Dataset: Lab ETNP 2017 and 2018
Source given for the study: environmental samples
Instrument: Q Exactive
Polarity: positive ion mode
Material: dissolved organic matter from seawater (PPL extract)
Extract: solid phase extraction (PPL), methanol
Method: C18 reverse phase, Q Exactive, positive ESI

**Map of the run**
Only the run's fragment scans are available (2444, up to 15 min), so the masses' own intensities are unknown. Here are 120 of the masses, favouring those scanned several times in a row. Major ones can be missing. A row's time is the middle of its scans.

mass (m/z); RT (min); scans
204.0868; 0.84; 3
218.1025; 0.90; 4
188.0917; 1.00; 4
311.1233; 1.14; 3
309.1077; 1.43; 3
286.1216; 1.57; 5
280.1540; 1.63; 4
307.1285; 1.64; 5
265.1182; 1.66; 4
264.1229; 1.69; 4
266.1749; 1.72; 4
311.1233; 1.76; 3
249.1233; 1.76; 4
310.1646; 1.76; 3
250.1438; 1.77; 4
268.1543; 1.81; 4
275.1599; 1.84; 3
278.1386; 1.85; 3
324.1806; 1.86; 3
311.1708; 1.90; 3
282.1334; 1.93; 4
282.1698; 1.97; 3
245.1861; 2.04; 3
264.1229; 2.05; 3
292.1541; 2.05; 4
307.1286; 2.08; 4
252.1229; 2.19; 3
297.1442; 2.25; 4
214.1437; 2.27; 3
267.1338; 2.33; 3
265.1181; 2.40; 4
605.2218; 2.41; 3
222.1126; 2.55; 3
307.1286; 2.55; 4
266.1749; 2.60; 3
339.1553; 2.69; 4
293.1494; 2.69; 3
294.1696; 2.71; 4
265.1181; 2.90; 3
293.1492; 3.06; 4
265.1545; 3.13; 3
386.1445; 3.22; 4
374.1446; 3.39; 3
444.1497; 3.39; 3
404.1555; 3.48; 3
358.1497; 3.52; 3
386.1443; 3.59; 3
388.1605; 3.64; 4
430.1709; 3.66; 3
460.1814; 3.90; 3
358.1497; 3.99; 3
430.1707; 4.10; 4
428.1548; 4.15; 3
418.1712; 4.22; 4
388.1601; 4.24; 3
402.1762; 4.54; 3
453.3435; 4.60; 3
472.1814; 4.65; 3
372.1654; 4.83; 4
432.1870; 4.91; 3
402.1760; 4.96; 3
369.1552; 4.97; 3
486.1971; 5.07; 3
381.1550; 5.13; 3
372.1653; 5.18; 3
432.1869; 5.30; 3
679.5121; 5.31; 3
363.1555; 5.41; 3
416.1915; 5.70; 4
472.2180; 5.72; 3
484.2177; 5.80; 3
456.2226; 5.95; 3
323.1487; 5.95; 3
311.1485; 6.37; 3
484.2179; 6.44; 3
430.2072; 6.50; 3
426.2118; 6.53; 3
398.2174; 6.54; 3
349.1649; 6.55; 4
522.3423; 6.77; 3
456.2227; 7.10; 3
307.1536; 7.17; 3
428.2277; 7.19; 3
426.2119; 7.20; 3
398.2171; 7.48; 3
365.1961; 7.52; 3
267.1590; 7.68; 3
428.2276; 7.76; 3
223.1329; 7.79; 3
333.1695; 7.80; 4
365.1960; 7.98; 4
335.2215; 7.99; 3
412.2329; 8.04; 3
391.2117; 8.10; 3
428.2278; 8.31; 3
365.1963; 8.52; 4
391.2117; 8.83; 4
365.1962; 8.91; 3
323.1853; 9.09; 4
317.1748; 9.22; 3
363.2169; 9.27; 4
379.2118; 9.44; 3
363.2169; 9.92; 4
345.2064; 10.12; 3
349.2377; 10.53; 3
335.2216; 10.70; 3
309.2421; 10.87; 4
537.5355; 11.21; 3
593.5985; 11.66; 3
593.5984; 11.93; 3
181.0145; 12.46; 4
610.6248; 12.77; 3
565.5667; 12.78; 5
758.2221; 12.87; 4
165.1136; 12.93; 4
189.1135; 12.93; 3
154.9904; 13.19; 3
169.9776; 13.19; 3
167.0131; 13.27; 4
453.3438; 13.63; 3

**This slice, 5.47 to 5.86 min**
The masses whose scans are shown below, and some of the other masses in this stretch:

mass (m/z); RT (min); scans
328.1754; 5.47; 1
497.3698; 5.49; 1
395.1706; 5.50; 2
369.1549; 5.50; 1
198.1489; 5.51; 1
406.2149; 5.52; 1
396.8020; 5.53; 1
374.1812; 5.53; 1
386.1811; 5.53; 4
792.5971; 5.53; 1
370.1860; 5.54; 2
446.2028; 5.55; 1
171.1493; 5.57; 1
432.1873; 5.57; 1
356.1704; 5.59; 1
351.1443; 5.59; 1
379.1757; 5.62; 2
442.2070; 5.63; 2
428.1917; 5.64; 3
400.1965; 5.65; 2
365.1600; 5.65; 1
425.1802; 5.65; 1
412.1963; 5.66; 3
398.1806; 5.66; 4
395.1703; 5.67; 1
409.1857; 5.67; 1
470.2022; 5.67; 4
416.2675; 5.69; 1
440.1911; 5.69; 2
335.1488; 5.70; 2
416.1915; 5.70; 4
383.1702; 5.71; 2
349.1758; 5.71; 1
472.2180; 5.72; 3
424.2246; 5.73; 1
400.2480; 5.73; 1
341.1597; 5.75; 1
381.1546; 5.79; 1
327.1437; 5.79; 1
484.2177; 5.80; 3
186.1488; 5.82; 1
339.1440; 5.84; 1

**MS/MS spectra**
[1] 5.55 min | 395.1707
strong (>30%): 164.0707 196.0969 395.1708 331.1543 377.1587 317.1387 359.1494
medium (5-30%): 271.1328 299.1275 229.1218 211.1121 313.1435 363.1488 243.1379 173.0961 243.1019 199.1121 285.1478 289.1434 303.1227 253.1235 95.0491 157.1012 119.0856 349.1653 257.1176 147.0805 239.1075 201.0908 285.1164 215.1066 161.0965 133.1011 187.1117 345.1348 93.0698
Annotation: Ion C20H27O8+, likely [M+H]+ of C20H26O8; structure open. Estimated probability 0.97.
Annotated peaks: 93.0698 = C7H9+ | 95.0491 = C6H7O+ | 119.0856 = C9H11+ | 147.0805 = C10H11O+ | 161.0965 = C11H13O+ | 173.0961 = C12H13O+ | 187.1117 = C13H15O+ | 199.1121 = C14H15O+ | 201.0908 = C13H13O2+ | 211.1121 = C15H15O+ | 215.1066 = C14H15O2+ | 229.1218 = C15H17O2+ | 243.1019 = C15H15O3+ | 243.1379 = C16H19O2+ | 257.1176 = C16H17O3+ | 271.1328 = C17H19O3+ | 285.1478 = C18H21O3+ | 289.1434 = C17H21O4+ | 299.1275 = C18H19O4+ | 303.1227 = C17H19O5+ loss of C3H8O3 | 313.1435 = C19H21O4+ | 317.1387 = C18H21O5+ loss of C2H6O3 | 331.1543 = C19H23O5+ loss of CH2O2 + H2O | 349.1653 = C19H25O6+ loss of CH2O2 | 359.1494 = C20H23O6+ loss of 2 H2O | 377.1587 = C20H25O7+ loss of H2O | 395.1708 = C20H27O8+ (precursor)

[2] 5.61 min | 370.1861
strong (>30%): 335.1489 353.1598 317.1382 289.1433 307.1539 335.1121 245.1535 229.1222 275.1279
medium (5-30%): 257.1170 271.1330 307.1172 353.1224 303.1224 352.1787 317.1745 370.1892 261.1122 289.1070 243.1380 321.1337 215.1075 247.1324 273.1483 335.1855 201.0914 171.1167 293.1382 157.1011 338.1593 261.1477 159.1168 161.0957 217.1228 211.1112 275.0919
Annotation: Ion formula C18H28NO7+; adduct and structure open. Estimated probability 1.00.
Annotated peaks: 159.1168 = C12H15+ | 161.0957 = C11H13O+ | 171.1167 = C13H15+ | 201.0914 = C13H13O2+ | 211.1112 = C15H15O+ | 217.1228 = C14H17O2+ | 229.1222 = C15H17O2+ | 243.1380 = C16H19O2+ | 245.1535 = C16H21O2+ | 247.1324 = C15H19O3+ | 257.1170 = C16H17O3+ | 261.1122 = C15H17O4+ | 261.1477 = C16H21O3+ | 271.1330 = C17H19O3+ | 273.1483 = C17H21O3+ | 275.0919 = C15H15O5+ | 275.1279 = C16H19O4+ | 289.1070 = C16H17O5+ | 289.1433 = C17H21O4+ | 293.1382 = C16H21O5+ loss of C2H7NO2 | 303.1224 = C17H19O5+ | 307.1172 = C16H19O6+ | 307.1539 = C17H23O5+ loss of CH5NO2 | 317.1382 = C18H21O5+ loss of 2 H2O + NH3 | 321.1337 = C17H21O6+ | 335.1489 = C18H23O6+ loss of H2O + NH3 | 338.1593 = C17H24NO6+ loss of CH4O | 353.1598 = C18H25O7+ loss of NH3 | 370.1892 = C18H28NO7+ (precursor)

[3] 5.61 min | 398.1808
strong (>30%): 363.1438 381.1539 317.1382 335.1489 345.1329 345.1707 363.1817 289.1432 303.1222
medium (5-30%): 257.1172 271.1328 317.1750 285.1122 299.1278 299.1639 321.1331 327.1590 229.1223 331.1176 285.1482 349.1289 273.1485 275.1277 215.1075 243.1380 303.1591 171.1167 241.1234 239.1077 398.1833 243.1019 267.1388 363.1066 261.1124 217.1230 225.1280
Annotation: Ion C19H28NO8+, likely [M+NH4]+ of C19H24O8; structure open. Estimated probability 0.98.
Annotated peaks: 171.1167 = C13H15+ | 215.1075 = C14H15O2+ | 217.1230 = C14H17O2+ | 225.1280 = C16H17O+ | 229.1223 = C15H17O2+ | 239.1077 = C16H15O2+ | 243.1380 = C16H19O2+ | 257.1172 = C16H17O3+ | 261.1124 = C15H17O4+ | 267.1388 = C18H19O2+ | 271.1328 = C17H19O3+ | 273.1485 = C17H21O3+ | 275.1277 = C16H19O4+ | 285.1122 = C17H17O4+ | 285.1482 = C18H21O3+ | 289.1432 = C17H21O4+ | 299.1278 = C18H19O4+ | 303.1222 = C17H19O5+ | 303.1591 = C18H23O4+ loss of CH5NO4 | 317.1382 = C18H21O5+ | 321.1331 = C17H21O6+ loss of C2H7NO2 | 331.1176 = C18H19O6+ | 335.1489 = C18H23O6+ loss of CH5NO2 | 345.1329 = C19H21O6+ loss of 2 H2O + NH3 | 349.1289 = C18H21O7+ | 363.1438 = C19H23O7+ loss of H2O + NH3 | 381.1539 = C19H25O8+ loss of NH3 | 398.1833 = C19H28NO8+ (precursor)

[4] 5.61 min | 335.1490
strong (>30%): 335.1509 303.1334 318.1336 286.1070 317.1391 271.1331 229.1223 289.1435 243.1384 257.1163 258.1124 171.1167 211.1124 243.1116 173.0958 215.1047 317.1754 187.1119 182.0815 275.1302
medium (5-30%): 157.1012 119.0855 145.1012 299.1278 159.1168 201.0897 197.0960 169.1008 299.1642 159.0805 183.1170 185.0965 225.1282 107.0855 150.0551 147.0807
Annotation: Ion formula C18H23O6+; adduct and structure open. Estimated probability 0.99.
Annotated peaks: 107.0855 = C8H11+ | 119.0855 = C9H11+ | 147.0807 = C10H11O+ | 159.0805 = C11H11O+ | 159.1168 = C12H15+ | 169.1008 = C13H13+ | 171.1167 = C13H15+ | 173.0958 = C12H13O+ | 183.1170 = C14H15+ | 185.0965 = C13H13O+ | 187.1119 = C13H15O+ | 197.0960 = C14H13O+ | 211.1124 = C15H15O+ | 225.1282 = C16H17O+ | 229.1223 = C15H17O2+ | 243.1384 = C16H19O2+ loss of C2H4O4 | 257.1163 = C16H17O3+ loss of C2H6O3 | 271.1331 = C17H19O3+ loss of CH2O2 + H2O | 289.1435 = C17H21O4+ loss of CH2O2 | 299.1278 = C18H19O4+ loss of 2 H2O | 317.1391 = C18H21O5+ loss of H2O | 335.1509 = C18H23O6+ (precursor)

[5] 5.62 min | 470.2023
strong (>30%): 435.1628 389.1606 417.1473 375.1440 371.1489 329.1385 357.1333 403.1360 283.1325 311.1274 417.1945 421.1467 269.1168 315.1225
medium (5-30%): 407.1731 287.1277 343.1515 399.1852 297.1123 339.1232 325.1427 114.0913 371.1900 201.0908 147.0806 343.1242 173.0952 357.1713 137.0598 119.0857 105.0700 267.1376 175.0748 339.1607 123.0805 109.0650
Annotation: Ion formula C22H32NO10+; adduct and structure open. Estimated probability 1.00.
Annotated peaks: 105.0700 = C8H9+ | 109.0650 = C7H9O+ | 119.0857 = C9H11+ | 123.0805 = C8H11O+ | 137.0598 = C8H9O2+ | 147.0806 = C10H11O+ | 173.0952 = C12H13O+ | 175.0748 = C11H11O2+ | 201.0908 = C13H13O2+ | 287.1277 = C17H19O4+ | 311.1274 = C19H19O4+ | 325.1427 = C20H21O4+ | 329.1385 = C19H21O5+ | 339.1232 = C20H19O5+ | 357.1333 = C20H21O6+ | 371.1489 = C21H23O6+ | 375.1440 = C20H23O7+ | 389.1606 = C21H25O7+

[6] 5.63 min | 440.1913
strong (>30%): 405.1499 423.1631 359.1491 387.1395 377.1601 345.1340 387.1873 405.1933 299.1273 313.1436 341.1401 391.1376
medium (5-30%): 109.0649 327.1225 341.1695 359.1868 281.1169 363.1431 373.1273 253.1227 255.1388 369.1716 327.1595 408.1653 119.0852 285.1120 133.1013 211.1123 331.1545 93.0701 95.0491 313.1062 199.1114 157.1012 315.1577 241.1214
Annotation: Ion formula C21H30NO9+; adduct and structure open. Estimated probability 1.00.
Annotated peaks: 93.0701 = C7H9+ | 95.0491 = C6H7O+ | 109.0649 = C7H9O+ | 119.0852 = C9H11+ | 199.1114 = C14H15O+ | 211.1123 = C15H15O+ | 241.1214 = C16H17O2+ | 255.1388 = C17H19O2+ | 281.1169 = C18H17O3+ | 299.1273 = C18H19O4+ | 313.1062 = C18H17O5+ | 313.1436 = C19H21O4+ | 327.1225 = C19H19O5+ | 327.1595 = C20H23O4+ | 331.1545 = C19H23O5+ | 345.1340 = C19H21O6+ | 359.1491 = C20H23O6+ | 363.1431 = C19H23O7+ loss of C2H7NO2 | 373.1273 = C20H21O7+ | 377.1601 = C20H25O7+ loss of CH5NO2 | 387.1873 = C18H29NO8+• | 391.1376 = C20H23O8+ | 408.1653 = C20H26NO8+ loss of CH4O

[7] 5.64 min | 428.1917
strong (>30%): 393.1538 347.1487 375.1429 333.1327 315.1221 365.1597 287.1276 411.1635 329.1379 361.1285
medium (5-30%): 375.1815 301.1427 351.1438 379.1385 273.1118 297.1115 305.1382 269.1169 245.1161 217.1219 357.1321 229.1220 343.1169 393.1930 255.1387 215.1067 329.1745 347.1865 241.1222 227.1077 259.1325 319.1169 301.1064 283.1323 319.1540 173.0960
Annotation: Ion C20H30NO9+, likely [M+NH4]+ of C20H26O9; structure open. Estimated probability 0.98.
Annotated peaks: 173.0960 = C12H13O+ | 215.1067 = C14H15O2+ | 217.1219 = C14H17O2+ | 227.1077 = C15H15O2+ | 229.1220 = C15H17O2+ | 255.1387 = C17H19O2+ | 259.1325 = C16H19O3+ | 269.1169 = C17H17O3+ | 283.1323 = C18H19O3+ | 287.1276 = C17H19O4+ | 297.1115 = C18H17O4+ | 301.1064 = C17H17O5+ | 301.1427 = C18H21O4+ | 305.1382 = C17H21O5+ | 315.1221 = C18H19O5+ | 319.1169 = C17H19O6+ | 319.1540 = C18H23O5+ | 329.1379 = C19H21O5+ | 333.1327 = C18H21O6+ | 343.1169 = C19H19O6+ | 347.1487 = C19H23O6+ | 351.1438 = C18H23O7+ loss of C2H7NO2 | 357.1321 = C20H21O6+ | 361.1285 = C19H21O7+ | 365.1597 = C19H25O7+ loss of CH5NO2 | 375.1429 = C20H23O7+ loss of 2 H2O + NH3 | 379.1385 = C19H23O8+ | 393.1538 = C20H25O8+ loss of H2O + NH3 | 411.1635 = C20H27O9+ loss of NH3

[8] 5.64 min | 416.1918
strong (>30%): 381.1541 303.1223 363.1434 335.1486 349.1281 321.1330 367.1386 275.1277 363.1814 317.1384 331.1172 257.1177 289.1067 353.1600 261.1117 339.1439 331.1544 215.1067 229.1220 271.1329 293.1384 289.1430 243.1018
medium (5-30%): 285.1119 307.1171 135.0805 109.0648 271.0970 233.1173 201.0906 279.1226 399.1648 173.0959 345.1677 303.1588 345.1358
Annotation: Ion C19H30NO9+, likely [M+NH4]+ of C19H26O9; structure open. Estimated probability 0.96.
Annotated peaks: 109.0648 = C7H9O+ | 173.0959 = C12H13O+ | 201.0906 = C13H13O2+ | 215.1067 = C14H15O2+ | 233.1173 = C14H17O3+ | 257.1177 = C16H17O3+ | 271.0970 = C16H15O4+ | 271.1329 = C17H19O3+ | 275.1277 = C16H19O4+ | 279.1226 = C15H19O5+ | 285.1119 = C17H17O4+ | 289.1067 = C16H17O5+ | 289.1430 = C17H21O4+ | 293.1384 = C16H21O5+ | 303.1223 = C17H19O5+ | 303.1588 = C18H23O4+ | 307.1171 = C16H19O6+ | 317.1384 = C18H21O5+ | 321.1330 = C17H21O6+ | 331.1172 = C18H19O6+ | 335.1486 = C18H23O6+ | 339.1439 = C17H23O7+ loss of C2H7NO2 | 349.1281 = C18H21O7+ | 353.1600 = C18H25O7+ loss of CH5NO2 | 363.1434 = C19H23O7+ loss of 2 H2O + NH3 | 367.1386 = C18H23O8+ | 381.1541 = C19H25O8+ loss of H2O + NH3 | 399.1648 = C19H27O9+ loss of NH3

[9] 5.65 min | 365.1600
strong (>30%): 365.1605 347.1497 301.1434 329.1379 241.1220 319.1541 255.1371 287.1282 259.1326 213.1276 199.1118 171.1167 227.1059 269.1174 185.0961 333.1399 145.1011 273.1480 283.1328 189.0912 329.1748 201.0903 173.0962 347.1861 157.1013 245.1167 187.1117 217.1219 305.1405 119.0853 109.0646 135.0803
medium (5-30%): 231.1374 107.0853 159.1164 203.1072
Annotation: Ion formula C19H25O7+; adduct and structure open. Estimated probability 1.00.
Annotated peaks: 107.0853 = C8H11+ | 109.0646 = C7H9O+ | 119.0853 = C9H11+ | 159.1164 = C12H15+ | 171.1167 = C13H15+ | 173.0962 = C12H13O+ | 185.0961 = C13H13O+ | 187.1117 = C13H15O+ | 189.0912 = C12H13O2+ | 199.1118 = C14H15O+ | 201.0903 = C13H13O2+ | 203.1072 = C13H15O2+ | 213.1276 = C15H17O+ | 217.1219 = C14H17O2+ | 227.1059 = C15H15O2+ | 231.1374 = C15H19O2+ | 241.1220 = C16H17O2+ | 245.1167 = C15H17O3+ | 255.1371 = C17H19O2+ | 259.1326 = C16H19O3+ | 269.1174 = C17H17O3+ | 273.1480 = C17H21O3+ loss of C2H4O4 | 283.1328 = C18H19O3+ | 287.1282 = C17H19O4+ loss of C2H6O3 | 301.1434 = C18H21O4+ loss of CH2O2 + H2O | 319.1541 = C18H23O5+ loss of CH2O2 | 329.1379 = C19H21O5+ loss of 2 H2O | 347.1497 = C19H23O6+ loss of H2O | 365.1605 = C19H25O7+ (precursor)

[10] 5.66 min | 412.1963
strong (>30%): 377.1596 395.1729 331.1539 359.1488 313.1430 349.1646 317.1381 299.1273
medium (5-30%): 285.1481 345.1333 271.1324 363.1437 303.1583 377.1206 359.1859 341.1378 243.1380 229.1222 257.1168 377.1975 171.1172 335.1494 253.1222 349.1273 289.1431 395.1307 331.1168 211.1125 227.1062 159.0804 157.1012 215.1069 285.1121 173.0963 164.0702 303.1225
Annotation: Ion C20H30NO8+, likely [M+NH4]+ of C20H26O8; structure open. Estimated probability 0.96.
Annotated peaks: 159.0804 = C11H11O+ | 164.0702 = C9H10NO2+ | 171.1172 = C13H15+ | 173.0963 = C12H13O+ | 211.1125 = C15H15O+ | 215.1069 = C14H15O2+ | 229.1222 = C15H17O2+ | 243.1380 = C16H19O2+ | 253.1222 = C17H17O2+ | 271.1324 = C17H19O3+ | 285.1121 = C17H17O4+ | 285.1481 = C18H21O3+ | 289.1431 = C17H21O4+ | 299.1273 = C18H19O4+ | 303.1225 = C17H19O5+ | 303.1583 = C18H23O4+ | 313.1430 = C19H21O4+ | 317.1381 = C18H21O5+ | 331.1168 = C18H19O6+ | 331.1539 = C19H23O5+ | 335.1494 = C18H23O6+ loss of C2H7NO2 | 341.1378 = C20H21O5+ | 345.1333 = C19H21O6+ | 349.1273 = C18H21O7+ | 349.1646 = C19H25O6+ loss of CH5NO2 | 359.1488 = C20H23O6+ loss of 2 H2O + NH3 | 363.1437 = C19H23O7+ | 377.1596 = C20H25O7+ loss of H2O + NH3

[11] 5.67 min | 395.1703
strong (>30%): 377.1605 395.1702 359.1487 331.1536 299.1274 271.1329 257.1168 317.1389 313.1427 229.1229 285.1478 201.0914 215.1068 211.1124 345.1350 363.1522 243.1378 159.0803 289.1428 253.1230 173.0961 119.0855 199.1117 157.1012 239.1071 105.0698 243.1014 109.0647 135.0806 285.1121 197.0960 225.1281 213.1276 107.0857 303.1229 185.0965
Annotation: Ion formula C20H27O8+; adduct and structure open. Estimated probability 1.00.
Annotated peaks: 105.0698 = C8H9+ | 107.0857 = C8H11+ | 109.0647 = C7H9O+ | 119.0855 = C9H11+ | 159.0803 = C11H11O+ | 173.0961 = C12H13O+ | 185.0965 = C13H13O+ | 197.0960 = C14H13O+ | 199.1117 = C14H15O+ | 201.0914 = C13H13O2+ | 211.1124 = C15H15O+ | 213.1276 = C15H17O+ | 215.1068 = C14H15O2+ | 225.1281 = C16H17O+ | 229.1229 = C15H17O2+ | 243.1014 = C15H15O3+ | 243.1378 = C16H19O2+ | 253.1230 = C17H17O2+ | 257.1168 = C16H17O3+ | 271.1329 = C17H19O3+ | 285.1121 = C17H17O4+ | 285.1478 = C18H21O3+ | 289.1428 = C17H21O4+ | 299.1274 = C18H19O4+ | 303.1229 = C17H19O5+ loss of C3H8O3 | 313.1427 = C19H21O4+ | 317.1389 = C18H21O5+ loss of C2H6O3 | 331.1536 = C19H23O5+ loss of CH2O2 + H2O | 359.1487 = C20H23O6+ loss of 2 H2O | 377.1605 = C20H25O7+ loss of H2O | 395.1702 = C20H27O8+ (precursor)

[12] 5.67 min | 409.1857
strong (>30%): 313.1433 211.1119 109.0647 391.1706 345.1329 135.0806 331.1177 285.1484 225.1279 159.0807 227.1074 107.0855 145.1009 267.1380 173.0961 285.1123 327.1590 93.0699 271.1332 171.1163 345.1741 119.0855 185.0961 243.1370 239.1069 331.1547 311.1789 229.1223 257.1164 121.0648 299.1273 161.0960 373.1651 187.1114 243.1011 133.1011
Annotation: Ion C21H29O8+, likely [M+H]+ of C21H28O8; structure open. Estimated probability 0.96.
Annotated peaks: 93.0699 = C7H9+ | 107.0855 = C8H11+ | 109.0647 = C7H9O+ | 119.0855 = C9H11+ | 121.0648 = C8H9O+ | 159.0807 = C11H11O+ | 161.0960 = C11H13O+ | 171.1163 = C13H15+ | 173.0961 = C12H13O+ | 185.0961 = C13H13O+ | 187.1114 = C13H15O+ | 211.1119 = C15H15O+ | 225.1279 = C16H17O+ | 227.1074 = C15H15O2+ | 229.1223 = C15H17O2+ | 243.1011 = C15H15O3+ | 243.1370 = C16H19O2+ | 257.1164 = C16H17O3+ | 267.1380 = C18H19O2+ | 271.1332 = C17H19O3+ | 285.1484 = C18H21O3+ | 299.1273 = C18H19O4+ | 313.1433 = C19H21O4+ | 327.1590 = C20H23O4+ | 331.1177 = C18H19O6+ | 331.1547 = C19H23O5+ loss of C2H6O3 | 345.1329 = C19H21O6+ | 373.1651 = C21H25O6+ loss of 2 H2O
Ranked candidates for C21H28O8 [M+H]+: COC1=CCC2CC3OC(=O)CC4(O)C(C)(O)C5OCOC5C(C2(C)C1=O)C34C, p=7% | COC1=CC(=O)C2CC3OC(=O)CC4C(C)(O)C(OC)C(O)C(C2(C)C1=O)C34C, p=6% | COC1=C(C)C2(O)CC(=O)OC3CC4C(C)C(O)C(O)C(=O)C4(C)C(C1=O)C32C (in silico), p=4% | none of these, p=83%

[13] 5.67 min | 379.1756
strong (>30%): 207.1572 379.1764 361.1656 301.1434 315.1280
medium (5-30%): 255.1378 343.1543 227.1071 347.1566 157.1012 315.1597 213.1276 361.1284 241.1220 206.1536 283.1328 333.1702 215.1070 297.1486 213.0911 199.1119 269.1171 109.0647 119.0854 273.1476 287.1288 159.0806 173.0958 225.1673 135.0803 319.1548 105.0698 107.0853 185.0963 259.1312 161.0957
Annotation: Ion C20H27O7+, likely [M+H]+ of C20H26O7; structure open. Estimated probability 0.93.
Annotated peaks: 105.0698 = C8H9+ | 107.0853 = C8H11+ | 109.0647 = C7H9O+ | 119.0854 = C9H11+ | 159.0806 = C11H11O+ | 161.0957 = C11H13O+ | 173.0958 = C12H13O+ | 185.0963 = C13H13O+ | 199.1119 = C14H15O+ | 213.0911 = C14H13O2+ | 213.1276 = C15H17O+ | 215.1070 = C14H15O2+ | 227.1071 = C15H15O2+ | 241.1220 = C16H17O2+ | 255.1378 = C17H19O2+ | 269.1171 = C17H17O3+ | 273.1476 = C17H21O3+ | 283.1328 = C18H19O3+ | 287.1288 = C17H19O4+ loss of C3H8O3 | 297.1486 = C19H21O3+ | 301.1434 = C18H21O4+ loss of C2H6O3 | 315.1597 = C19H23O4+ loss of CH2O2 + H2O | 319.1548 = C18H23O5+ loss of C2H4O2 | 333.1702 = C19H25O5+ loss of CH2O2 | 343.1543 = C20H23O5+ loss of 2 H2O | 361.1656 = C20H25O6+ loss of H2O | 379.1764 = C20H27O7+ (precursor)

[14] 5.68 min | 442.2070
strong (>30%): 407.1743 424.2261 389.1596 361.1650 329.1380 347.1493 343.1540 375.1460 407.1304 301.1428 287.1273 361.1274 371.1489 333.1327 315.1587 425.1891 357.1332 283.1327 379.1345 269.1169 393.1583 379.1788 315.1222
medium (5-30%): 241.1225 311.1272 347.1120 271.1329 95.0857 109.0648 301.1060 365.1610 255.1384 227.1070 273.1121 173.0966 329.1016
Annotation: Ion C21H32NO9+, likely [M+NH4]+ of C21H28O9; structure open. Estimated probability 0.96.
Annotated peaks: 95.0857 = C7H11+ | 109.0648 = C7H9O+ | 173.0966 = C12H13O+ | 227.1070 = C15H15O2+ | 241.1225 = C16H17O2+ | 283.1327 = C18H19O3+ | 301.1428 = C18H21O4+ | 311.1272 = C19H19O4+ | 315.1222 = C18H19O5+ | 315.1587 = C19H23O4+ | 329.1016 = C18H17O6+ | 329.1380 = C19H21O5+ | 333.1327 = C18H21O6+ | 343.1540 = C20H23O5+ | 347.1120 = C18H19O7+ | 347.1493 = C19H23O6+ | 357.1332 = C20H21O6+ | 361.1274 = C19H21O7+ | 361.1650 = C20H25O6+ | 365.1610 = C19H25O7+ loss of C2H7NO2 | 371.1489 = C21H23O6+ | 389.1596 = C21H25O7+ loss of 2 H2O + NH3

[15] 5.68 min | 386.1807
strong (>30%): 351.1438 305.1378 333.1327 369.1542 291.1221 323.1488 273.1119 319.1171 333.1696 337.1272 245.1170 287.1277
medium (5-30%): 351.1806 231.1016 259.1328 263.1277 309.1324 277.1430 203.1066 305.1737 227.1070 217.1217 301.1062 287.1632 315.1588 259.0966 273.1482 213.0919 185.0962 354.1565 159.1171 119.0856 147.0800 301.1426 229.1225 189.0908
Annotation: Ion C18H28NO8+, likely [M+NH4]+ of C18H24O8; structure open. Estimated probability 0.96.
Annotated peaks: 119.0856 = C9H11+ | 147.0800 = C10H11O+ | 159.1171 = C12H15+ | 185.0962 = C13H13O+ | 189.0908 = C12H13O2+ | 203.1066 = C13H15O2+ | 217.1217 = C14H17O2+ | 227.1070 = C15H15O2+ | 229.1225 = C15H17O2+ | 245.1170 = C15H17O3+ | 259.0966 = C15H15O4+ | 259.1328 = C16H19O3+ | 263.1277 = C15H19O4+ | 273.1119 = C16H17O4+ | 273.1482 = C17H21O3+ | 277.1430 = C16H21O4+ | 287.1277 = C17H19O4+ | 291.1221 = C16H19O5+ | 301.1062 = C17H17O5+ | 305.1378 = C17H21O5+ | 309.1324 = C16H21O6+ loss of C2H7NO2 | 319.1171 = C17H19O6+ | 323.1488 = C17H23O6+ loss of CH5NO2 | 333.1327 = C18H21O6+ loss of 2 H2O + NH3 | 337.1272 = C17H21O7+ | 351.1438 = C18H23O7+ loss of H2O + NH3 | 369.1542 = C18H25O8+ loss of NH3

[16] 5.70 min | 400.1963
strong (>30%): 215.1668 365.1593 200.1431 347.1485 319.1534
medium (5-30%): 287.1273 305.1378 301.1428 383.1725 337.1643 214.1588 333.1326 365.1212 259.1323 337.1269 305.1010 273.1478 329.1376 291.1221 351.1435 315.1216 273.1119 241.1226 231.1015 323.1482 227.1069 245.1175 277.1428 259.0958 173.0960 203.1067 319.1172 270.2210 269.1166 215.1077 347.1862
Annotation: Ion formula C19H30NO8+; adduct and structure open. Estimated probability 1.00.
Annotated peaks: 173.0960 = C12H13O+ | 200.1431 = C14H18N+ | 203.1067 = C13H15O2+ | 214.1588 = C15H20N+ | 215.1077 = C14H15O2+ | 215.1668 = C15H21N+• | 241.1226 = C16H17O2+ | 259.1323 = C16H19O3+ | 269.1166 = C17H17O3+ | 273.1119 = C16H17O4+ | 273.1478 = C17H21O3+ | 277.1428 = C16H21O4+ | 287.1273 = C17H19O4+ | 291.1221 = C16H19O5+ | 301.1428 = C18H21O4+ | 305.1010 = C16H17O6+ | 305.1378 = C17H21O5+ | 315.1216 = C18H19O5+ | 319.1172 = C17H19O6+ | 319.1534 = C18H23O5+ | 323.1482 = C17H23O6+ loss of C2H7NO2 | 329.1376 = C19H21O5+ | 333.1326 = C18H21O6+ | 337.1269 = C17H21O7+ | 337.1643 = C18H25O6+ loss of CH5NO2 | 347.1485 = C19H23O6+ loss of 2 H2O + NH3 | 351.1435 = C18H23O7+ | 365.1593 = C19H25O7+ loss of H2O + NH3

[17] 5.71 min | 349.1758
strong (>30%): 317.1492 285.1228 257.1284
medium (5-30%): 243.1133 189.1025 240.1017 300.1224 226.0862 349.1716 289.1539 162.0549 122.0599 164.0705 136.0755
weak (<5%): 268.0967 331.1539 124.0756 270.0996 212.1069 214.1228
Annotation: Ion C18H25N2O5+, likely [M+H]+ of C18H24N2O5; structure open. Estimated probability 0.98.
Annotated peaks: 122.0599 = C7H8NO+ | 136.0755 = C8H10NO+ | 162.0549 = C9H8NO2+ | 164.0705 = C9H10NO2+ | 189.1025 = C11H13N2O+ | 240.1017 = C15H14NO2+ | 243.1133 = C14H15N2O2+ | 257.1284 = C15H17N2O2+ loss of C3H8O3 | 268.0967 = C16H14NO3+ | 285.1228 = C16H17N2O3+ | 289.1539 = C16H21N2O3+ loss of C2H4O2 | 300.1224 = C17H18NO4+ | 317.1492 = C17H21N2O4+ loss of CH4O

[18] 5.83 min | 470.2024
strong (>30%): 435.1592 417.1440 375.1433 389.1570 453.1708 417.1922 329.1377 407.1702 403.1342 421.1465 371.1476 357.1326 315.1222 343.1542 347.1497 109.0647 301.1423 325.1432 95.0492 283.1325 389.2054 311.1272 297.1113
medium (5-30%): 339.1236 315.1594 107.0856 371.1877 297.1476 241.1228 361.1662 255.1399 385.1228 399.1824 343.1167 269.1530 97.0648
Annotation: Ion C22H32NO10+, likely [M+NH4]+ of C22H28O10; structure open. Estimated probability 0.93.
Annotated peaks: 95.0492 = C6H7O+ | 97.0648 = C6H9O+ | 107.0856 = C8H11+ | 109.0647 = C7H9O+ | 241.1228 = C16H17O2+ | 269.1530 = C18H21O2+ | 297.1476 = C19H21O3+ | 301.1423 = C18H21O4+ | 311.1272 = C19H19O4+ | 315.1594 = C19H23O4+ | 325.1432 = C20H21O4+ | 329.1377 = C19H21O5+ | 339.1236 = C20H19O5+ | 343.1167 = C19H19O6+ | 343.1542 = C20H23O5+ | 347.1497 = C19H23O6+ | 357.1326 = C20H21O6+ | 371.1476 = C21H23O6+ | 375.1433 = C20H23O7+ | 407.1702 = C21H27O8+ loss of CH5NO2

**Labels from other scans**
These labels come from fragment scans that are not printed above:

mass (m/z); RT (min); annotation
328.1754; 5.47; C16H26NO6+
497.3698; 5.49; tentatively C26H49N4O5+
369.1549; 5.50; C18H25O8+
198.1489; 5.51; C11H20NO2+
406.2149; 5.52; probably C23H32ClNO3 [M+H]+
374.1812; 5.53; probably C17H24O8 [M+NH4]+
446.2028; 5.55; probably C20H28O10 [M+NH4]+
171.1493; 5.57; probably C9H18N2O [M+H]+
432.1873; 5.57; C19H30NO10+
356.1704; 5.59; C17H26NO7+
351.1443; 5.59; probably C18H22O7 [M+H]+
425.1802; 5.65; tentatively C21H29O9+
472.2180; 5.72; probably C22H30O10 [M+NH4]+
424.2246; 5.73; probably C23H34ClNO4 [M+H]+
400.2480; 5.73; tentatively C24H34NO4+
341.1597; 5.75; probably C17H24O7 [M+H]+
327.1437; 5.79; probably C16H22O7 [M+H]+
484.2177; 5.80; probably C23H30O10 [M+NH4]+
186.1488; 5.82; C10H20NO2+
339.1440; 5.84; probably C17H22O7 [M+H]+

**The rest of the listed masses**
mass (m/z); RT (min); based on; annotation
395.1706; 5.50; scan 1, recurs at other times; probably C20H26O8 [M+H]+ (perhaps background, or a peak's tail)
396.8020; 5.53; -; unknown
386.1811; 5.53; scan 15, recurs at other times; probably C18H24O8 [M+NH4]+ (perhaps background, or a peak's tail)
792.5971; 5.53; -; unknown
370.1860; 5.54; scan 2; C18H28NO7+
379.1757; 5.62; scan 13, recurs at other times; probably C20H26O7 [M+H]+ (perhaps background, or a peak's tail)
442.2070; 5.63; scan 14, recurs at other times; probably C21H28O9 [M+NH4]+ (perhaps background, or a peak's tail)
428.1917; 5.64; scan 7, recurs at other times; probably C20H26O9 [M+NH4]+ (perhaps background, or a peak's tail)
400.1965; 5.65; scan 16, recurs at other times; C19H30NO8+ (perhaps background, or a peak's tail)
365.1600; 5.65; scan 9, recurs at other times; C19H25O7+ (perhaps background, or a peak's tail)
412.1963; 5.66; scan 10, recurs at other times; probably C20H26O8 [M+NH4]+ (perhaps background, or a peak's tail)
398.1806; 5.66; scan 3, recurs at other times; probably C19H24O8 [M+NH4]+ (perhaps background, or a peak's tail)
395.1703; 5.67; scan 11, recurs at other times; C20H27O8+ (perhaps background, or a peak's tail)
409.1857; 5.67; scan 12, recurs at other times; probably C21H28O8 [M+H]+ (perhaps background, or a peak's tail)
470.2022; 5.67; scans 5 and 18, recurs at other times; probably C22H28O10 [M+NH4]+ (perhaps background, or a peak's tail)
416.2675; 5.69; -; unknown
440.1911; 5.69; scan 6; C21H30NO9+
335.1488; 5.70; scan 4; C18H23O6+
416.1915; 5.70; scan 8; probably C19H26O9 [M+NH4]+
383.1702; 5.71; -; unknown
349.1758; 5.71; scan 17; probably C18H24N2O5 [M+H]+
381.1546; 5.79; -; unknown